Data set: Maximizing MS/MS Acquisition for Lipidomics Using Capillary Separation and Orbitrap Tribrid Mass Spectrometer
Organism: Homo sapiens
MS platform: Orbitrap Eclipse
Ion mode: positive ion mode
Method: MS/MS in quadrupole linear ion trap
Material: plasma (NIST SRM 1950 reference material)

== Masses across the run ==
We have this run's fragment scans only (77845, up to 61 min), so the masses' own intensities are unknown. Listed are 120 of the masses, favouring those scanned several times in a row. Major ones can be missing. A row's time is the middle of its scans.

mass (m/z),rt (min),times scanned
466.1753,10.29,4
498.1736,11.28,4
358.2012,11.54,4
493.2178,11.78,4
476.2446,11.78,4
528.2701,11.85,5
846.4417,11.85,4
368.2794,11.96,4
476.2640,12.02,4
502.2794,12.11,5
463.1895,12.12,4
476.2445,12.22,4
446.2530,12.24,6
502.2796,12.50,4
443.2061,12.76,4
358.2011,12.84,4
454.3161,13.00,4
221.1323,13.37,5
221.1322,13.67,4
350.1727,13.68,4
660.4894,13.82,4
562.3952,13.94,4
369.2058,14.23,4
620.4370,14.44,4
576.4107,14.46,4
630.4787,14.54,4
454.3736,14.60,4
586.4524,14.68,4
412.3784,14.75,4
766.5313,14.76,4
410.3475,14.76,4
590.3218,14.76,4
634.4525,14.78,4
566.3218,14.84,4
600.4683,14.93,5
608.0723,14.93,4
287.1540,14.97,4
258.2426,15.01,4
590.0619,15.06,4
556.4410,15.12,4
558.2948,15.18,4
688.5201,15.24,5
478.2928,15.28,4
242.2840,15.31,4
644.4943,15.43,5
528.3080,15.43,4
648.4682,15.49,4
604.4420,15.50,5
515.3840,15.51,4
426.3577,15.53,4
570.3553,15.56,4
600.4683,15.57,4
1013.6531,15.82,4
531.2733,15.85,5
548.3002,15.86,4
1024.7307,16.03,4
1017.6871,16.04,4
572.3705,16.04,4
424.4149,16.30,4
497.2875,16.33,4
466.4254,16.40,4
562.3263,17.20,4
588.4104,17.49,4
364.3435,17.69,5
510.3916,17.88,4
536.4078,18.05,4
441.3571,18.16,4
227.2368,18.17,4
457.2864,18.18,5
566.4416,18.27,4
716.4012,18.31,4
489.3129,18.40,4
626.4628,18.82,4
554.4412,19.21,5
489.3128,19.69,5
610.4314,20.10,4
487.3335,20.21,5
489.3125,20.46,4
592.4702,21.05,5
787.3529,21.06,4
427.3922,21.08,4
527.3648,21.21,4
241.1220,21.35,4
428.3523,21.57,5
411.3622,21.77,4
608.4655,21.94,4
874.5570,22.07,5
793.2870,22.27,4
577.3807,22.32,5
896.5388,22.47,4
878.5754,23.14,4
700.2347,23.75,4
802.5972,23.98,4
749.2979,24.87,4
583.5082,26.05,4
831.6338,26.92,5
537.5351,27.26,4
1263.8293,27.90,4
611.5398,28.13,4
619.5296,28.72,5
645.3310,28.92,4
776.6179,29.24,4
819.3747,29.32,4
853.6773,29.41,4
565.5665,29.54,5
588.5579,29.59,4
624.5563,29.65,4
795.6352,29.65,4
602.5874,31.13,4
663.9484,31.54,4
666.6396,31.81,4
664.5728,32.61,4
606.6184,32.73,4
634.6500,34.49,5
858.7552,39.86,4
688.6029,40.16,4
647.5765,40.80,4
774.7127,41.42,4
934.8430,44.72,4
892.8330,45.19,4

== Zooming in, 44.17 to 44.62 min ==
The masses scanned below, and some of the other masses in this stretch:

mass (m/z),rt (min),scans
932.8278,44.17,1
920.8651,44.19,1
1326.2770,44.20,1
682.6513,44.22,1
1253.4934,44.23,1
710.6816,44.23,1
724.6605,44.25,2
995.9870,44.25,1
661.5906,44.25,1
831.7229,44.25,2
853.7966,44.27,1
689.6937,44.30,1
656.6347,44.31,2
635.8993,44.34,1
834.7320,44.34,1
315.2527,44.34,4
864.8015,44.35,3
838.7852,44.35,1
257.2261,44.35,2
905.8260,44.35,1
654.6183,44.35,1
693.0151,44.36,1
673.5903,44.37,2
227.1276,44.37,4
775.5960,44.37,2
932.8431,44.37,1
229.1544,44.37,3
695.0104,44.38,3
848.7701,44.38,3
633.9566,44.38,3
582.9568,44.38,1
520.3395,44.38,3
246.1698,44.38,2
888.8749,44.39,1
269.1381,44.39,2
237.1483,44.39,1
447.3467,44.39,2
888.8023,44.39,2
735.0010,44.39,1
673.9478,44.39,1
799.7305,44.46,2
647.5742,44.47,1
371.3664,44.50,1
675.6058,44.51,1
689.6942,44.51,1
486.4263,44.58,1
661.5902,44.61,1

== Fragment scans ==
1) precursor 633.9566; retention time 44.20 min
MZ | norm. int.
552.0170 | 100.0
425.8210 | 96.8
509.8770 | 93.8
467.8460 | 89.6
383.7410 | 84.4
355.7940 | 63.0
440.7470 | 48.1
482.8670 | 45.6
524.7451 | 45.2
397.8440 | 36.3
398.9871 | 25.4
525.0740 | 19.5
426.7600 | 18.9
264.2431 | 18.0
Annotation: Likely inorganic or metal-containing ion.

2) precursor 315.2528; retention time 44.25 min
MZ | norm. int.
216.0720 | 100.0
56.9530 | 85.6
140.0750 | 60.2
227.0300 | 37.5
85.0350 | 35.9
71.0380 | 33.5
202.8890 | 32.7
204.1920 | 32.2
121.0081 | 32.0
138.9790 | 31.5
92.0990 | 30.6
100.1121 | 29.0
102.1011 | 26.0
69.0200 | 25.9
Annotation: Unknown.

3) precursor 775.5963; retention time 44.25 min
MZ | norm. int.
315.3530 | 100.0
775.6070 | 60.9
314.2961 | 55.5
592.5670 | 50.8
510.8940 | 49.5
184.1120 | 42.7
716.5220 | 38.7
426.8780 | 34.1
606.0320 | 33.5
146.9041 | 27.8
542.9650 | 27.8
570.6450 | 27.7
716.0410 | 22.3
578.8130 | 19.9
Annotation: Precursor loses C3H9N to 716.5220. Best ion formula, uncertain: C42H84N2O8P+. Much of the strong signal is not assigned to this ion.

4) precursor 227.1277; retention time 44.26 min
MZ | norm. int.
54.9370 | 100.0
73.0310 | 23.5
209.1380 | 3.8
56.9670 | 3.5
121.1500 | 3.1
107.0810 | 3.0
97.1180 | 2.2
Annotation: Composition C12H19O4+; not identified further. This scan alone may not settle the call. Much of the strong signal is not assigned to this ion.

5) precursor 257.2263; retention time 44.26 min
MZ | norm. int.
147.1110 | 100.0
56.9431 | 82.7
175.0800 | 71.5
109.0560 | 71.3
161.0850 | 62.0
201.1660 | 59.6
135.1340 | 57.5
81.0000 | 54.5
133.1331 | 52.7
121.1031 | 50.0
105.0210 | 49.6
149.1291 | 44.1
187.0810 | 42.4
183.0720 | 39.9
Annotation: No confident match or formula.

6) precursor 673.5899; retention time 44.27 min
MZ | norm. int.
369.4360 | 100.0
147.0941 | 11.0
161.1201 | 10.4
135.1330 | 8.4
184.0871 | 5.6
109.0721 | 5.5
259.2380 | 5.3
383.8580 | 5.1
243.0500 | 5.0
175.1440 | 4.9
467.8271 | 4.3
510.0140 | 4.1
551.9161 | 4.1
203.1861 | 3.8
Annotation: Best ion formula, uncertain: C45H78NaO2+. This ion alone may not settle the call. Much of the strong signal is not assigned to this ion.

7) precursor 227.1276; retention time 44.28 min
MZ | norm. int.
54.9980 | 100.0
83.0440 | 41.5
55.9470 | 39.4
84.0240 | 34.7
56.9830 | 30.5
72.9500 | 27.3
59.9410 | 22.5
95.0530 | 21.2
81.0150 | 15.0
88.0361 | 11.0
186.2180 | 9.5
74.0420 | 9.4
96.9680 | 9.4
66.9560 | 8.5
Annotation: Composition C12H19O4+; not identified further. This scan alone may not settle the call. Much of the strong signal is not assigned to this ion.

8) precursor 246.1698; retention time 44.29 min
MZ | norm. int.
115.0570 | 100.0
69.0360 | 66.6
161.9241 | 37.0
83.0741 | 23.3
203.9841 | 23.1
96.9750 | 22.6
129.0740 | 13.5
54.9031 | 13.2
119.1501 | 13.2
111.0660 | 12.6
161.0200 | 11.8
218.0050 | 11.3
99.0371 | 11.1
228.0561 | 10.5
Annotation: Best ion formula, uncertain: C12H24NO4+. Much of the strong signal is not assigned to this ion.

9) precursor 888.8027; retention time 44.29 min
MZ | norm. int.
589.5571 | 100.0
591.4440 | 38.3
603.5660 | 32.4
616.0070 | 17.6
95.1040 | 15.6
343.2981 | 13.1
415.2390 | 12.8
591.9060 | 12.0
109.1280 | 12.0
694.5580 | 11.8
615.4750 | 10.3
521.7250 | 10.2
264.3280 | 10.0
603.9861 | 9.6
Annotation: Best ion formula, uncertain: C56H106NO6+.

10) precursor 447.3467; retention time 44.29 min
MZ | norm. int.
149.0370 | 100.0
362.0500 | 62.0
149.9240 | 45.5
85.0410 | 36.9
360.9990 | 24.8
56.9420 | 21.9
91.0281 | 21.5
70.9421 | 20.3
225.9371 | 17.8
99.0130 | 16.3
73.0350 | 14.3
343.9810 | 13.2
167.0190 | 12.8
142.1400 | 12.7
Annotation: Best ion formula, uncertain: C28H47O4+. Much of the strong signal is not assigned to this ion.

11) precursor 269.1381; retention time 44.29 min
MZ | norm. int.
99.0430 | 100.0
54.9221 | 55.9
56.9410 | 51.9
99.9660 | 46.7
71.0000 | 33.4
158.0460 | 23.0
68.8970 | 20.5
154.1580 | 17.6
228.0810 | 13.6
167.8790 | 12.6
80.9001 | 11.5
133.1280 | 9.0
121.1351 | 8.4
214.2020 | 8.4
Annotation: Unknown.

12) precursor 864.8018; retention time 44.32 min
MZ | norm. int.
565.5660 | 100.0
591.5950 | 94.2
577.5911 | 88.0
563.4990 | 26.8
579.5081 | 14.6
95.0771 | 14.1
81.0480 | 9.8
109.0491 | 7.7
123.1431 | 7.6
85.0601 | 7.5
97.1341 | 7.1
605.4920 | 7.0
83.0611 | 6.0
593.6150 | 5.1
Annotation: Best ion formula, uncertain: C54H106NO6+. This scan alone may not settle the call.

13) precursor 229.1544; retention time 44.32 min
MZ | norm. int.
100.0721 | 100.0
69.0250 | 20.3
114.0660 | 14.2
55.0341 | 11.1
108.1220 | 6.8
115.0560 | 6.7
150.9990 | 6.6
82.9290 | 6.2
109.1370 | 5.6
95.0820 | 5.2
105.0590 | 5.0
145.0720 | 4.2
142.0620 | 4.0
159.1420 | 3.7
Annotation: Best ion formula, uncertain: C11H21N2O3+. This scan alone may not settle the call. Much of the strong signal is not assigned to this ion.

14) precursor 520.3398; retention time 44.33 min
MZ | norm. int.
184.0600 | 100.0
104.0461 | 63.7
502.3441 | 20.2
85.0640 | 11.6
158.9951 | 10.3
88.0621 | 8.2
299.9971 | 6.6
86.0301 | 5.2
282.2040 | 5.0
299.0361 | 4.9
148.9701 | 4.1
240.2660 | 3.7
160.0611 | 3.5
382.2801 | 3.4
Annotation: Likely formula C26H50NO7P ([M+H]+, ion C26H51NO7P+). This scan alone may not settle the call.

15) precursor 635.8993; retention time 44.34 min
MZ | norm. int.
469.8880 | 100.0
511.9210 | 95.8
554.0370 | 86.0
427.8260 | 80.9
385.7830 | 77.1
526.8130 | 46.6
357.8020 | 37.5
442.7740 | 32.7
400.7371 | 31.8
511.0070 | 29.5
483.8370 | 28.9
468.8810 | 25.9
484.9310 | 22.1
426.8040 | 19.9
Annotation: Likely inorganic or metal-containing ion.

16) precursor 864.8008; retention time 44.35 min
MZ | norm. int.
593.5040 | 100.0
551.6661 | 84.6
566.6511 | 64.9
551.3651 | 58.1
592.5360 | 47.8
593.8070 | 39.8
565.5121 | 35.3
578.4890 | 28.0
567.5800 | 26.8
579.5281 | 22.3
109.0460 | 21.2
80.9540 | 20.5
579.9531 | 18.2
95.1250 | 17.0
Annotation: Best ion formula, uncertain: C54H106NO6+. Much of the strong signal is not assigned to this ion.

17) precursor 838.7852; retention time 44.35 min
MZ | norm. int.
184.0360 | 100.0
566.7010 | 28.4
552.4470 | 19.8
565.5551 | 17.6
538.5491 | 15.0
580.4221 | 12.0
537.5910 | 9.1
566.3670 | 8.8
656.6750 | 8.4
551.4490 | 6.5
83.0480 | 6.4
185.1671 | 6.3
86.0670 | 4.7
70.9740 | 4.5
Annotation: Best ion formula, uncertain: C52H104NO6+.

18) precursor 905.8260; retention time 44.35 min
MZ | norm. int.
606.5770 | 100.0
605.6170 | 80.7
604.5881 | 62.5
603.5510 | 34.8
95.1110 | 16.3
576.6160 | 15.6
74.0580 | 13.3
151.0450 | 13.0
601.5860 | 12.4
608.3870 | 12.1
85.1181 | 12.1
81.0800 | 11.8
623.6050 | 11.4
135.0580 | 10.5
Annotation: Best ion formula, uncertain: C56H109N2O6+. This ion alone may not settle the call.

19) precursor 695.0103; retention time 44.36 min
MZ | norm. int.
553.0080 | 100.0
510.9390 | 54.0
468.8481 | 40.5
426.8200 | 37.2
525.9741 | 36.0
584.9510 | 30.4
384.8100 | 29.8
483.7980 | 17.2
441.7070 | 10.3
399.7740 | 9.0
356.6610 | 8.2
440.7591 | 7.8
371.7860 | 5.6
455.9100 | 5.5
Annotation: Likely inorganic or metal-containing ion.

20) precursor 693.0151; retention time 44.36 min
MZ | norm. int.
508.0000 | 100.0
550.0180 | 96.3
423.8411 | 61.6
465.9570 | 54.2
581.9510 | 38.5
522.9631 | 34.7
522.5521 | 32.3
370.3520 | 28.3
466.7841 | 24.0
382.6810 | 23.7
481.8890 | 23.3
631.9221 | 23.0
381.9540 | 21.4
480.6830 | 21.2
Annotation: Likely inorganic or metal-containing ion.

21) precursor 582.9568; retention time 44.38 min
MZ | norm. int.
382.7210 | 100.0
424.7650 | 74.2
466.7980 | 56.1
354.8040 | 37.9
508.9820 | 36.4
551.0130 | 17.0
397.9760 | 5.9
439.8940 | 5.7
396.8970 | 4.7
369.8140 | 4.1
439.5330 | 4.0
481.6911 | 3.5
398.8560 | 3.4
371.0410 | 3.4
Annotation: Likely inorganic or metal-containing ion.

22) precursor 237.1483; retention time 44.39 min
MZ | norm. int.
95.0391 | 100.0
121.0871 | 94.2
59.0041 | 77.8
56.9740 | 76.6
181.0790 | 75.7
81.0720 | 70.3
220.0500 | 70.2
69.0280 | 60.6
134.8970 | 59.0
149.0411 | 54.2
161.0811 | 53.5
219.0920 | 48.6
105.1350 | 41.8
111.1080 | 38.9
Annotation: No annotation.

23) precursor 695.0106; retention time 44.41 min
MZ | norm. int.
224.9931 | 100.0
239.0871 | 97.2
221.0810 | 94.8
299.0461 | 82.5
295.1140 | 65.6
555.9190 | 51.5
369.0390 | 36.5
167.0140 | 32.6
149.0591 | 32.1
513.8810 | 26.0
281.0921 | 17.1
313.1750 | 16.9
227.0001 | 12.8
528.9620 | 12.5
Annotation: Likely inorganic or metal-containing ion. This scan alone may not settle the call.

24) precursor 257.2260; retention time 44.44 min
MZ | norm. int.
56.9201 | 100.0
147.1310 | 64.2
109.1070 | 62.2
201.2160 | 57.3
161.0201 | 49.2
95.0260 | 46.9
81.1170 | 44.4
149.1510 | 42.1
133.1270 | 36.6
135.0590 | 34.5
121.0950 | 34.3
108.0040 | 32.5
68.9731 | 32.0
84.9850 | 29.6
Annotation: Unassigned.

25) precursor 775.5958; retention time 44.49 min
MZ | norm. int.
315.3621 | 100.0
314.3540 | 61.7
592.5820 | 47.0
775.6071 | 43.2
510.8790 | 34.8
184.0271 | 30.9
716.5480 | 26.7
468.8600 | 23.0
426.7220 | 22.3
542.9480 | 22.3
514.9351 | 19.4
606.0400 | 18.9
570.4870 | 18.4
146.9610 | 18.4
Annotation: Best ion formula, uncertain: C42H84N2O8P+. Much of the strong signal is not assigned to this ion.

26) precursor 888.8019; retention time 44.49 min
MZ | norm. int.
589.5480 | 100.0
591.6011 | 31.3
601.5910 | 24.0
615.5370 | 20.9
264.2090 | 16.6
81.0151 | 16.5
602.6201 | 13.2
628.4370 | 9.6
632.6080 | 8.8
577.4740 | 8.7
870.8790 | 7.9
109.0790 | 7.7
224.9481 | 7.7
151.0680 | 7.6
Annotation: Best ion formula, uncertain: C56H106NO6+.

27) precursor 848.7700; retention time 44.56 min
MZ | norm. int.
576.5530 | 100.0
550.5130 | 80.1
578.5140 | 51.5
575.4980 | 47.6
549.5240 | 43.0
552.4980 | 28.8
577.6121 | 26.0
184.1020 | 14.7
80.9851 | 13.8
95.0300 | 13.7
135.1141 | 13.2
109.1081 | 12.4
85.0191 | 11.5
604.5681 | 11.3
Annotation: Peaks explained: 578.5140 C36H68NO4+, 549.5240 C36H69O3+. Best ion formula, uncertain: C53H102NO6+.

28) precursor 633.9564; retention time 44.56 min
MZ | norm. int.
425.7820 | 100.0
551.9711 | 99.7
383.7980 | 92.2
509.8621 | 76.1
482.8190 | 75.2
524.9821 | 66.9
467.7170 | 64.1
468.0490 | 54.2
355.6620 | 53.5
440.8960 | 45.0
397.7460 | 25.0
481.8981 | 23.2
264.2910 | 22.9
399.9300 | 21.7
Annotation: Likely inorganic or metal-containing ion.

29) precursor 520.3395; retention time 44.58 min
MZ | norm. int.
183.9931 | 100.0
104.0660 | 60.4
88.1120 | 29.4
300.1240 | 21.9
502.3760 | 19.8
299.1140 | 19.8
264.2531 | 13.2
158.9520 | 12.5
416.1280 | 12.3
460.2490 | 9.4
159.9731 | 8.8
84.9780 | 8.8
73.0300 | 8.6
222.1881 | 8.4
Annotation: Best ion formula, uncertain: C26H51NO7P+. This scan alone may not settle the call.

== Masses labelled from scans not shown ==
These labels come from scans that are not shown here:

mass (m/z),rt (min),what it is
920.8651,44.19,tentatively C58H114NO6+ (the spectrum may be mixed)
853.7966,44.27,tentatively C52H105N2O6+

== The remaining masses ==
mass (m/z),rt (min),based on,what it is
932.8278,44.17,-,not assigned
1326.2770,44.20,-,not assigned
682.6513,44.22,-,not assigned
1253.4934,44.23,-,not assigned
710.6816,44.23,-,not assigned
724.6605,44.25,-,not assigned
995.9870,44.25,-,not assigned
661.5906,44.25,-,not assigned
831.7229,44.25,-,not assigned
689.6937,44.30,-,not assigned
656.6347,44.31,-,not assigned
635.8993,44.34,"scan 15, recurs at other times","probably an inorganic or metal-containing ion (perhaps background, or a peak's tail)"
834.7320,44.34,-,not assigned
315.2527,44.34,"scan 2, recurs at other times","not assigned (perhaps background, or a peak's tail)"
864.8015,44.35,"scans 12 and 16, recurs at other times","tentatively C54H106NO6+ (perhaps background, or a peak's tail)"
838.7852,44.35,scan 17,tentatively C52H104NO6+
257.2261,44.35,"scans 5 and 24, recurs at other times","not assigned (perhaps background, or a peak's tail)"
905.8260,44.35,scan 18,tentatively C56H109N2O6+
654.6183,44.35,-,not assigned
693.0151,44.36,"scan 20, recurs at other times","probably an inorganic or metal-containing ion (perhaps background, or a peak's tail)"
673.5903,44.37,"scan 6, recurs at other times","tentatively C45H78NaO2+ (the spectrum may be mixed) (perhaps background, or a peak's tail)"
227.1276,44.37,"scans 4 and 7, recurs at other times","probably C12H19O4+ (the spectrum may be mixed) (perhaps background, or a peak's tail)"
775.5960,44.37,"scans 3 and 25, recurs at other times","tentatively C42H84N2O8P+ (the spectrum may be mixed) (perhaps background, or a peak's tail)"
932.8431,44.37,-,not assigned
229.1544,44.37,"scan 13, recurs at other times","tentatively C11H21N2O3+ (the spectrum may be mixed) (perhaps background, or a peak's tail)"
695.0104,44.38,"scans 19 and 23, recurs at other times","probably an inorganic or metal-containing ion (perhaps background, or a peak's tail)"
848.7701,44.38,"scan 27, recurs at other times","tentatively C53H102NO6+ (perhaps background, or a peak's tail)"
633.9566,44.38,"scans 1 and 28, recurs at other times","probably an inorganic or metal-containing ion (perhaps background, or a peak's tail)"
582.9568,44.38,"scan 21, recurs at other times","probably an inorganic or metal-containing ion (perhaps background, or a peak's tail)"
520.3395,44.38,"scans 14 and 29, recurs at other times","probably C26H50NO7P [M+H]+ (perhaps background, or a peak's tail)"
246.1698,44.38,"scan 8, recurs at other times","tentatively C12H24NO4+ (the spectrum may be mixed) (perhaps background, or a peak's tail)"
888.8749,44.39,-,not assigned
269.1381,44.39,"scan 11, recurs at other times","not assigned (perhaps background, or a peak's tail)"
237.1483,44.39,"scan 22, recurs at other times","not assigned (perhaps background, or a peak's tail)"
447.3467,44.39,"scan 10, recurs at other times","tentatively C28H47O4+ (the spectrum may be mixed) (perhaps background, or a peak's tail)"
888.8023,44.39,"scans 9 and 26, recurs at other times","tentatively C56H106NO6+ (perhaps background, or a peak's tail)"
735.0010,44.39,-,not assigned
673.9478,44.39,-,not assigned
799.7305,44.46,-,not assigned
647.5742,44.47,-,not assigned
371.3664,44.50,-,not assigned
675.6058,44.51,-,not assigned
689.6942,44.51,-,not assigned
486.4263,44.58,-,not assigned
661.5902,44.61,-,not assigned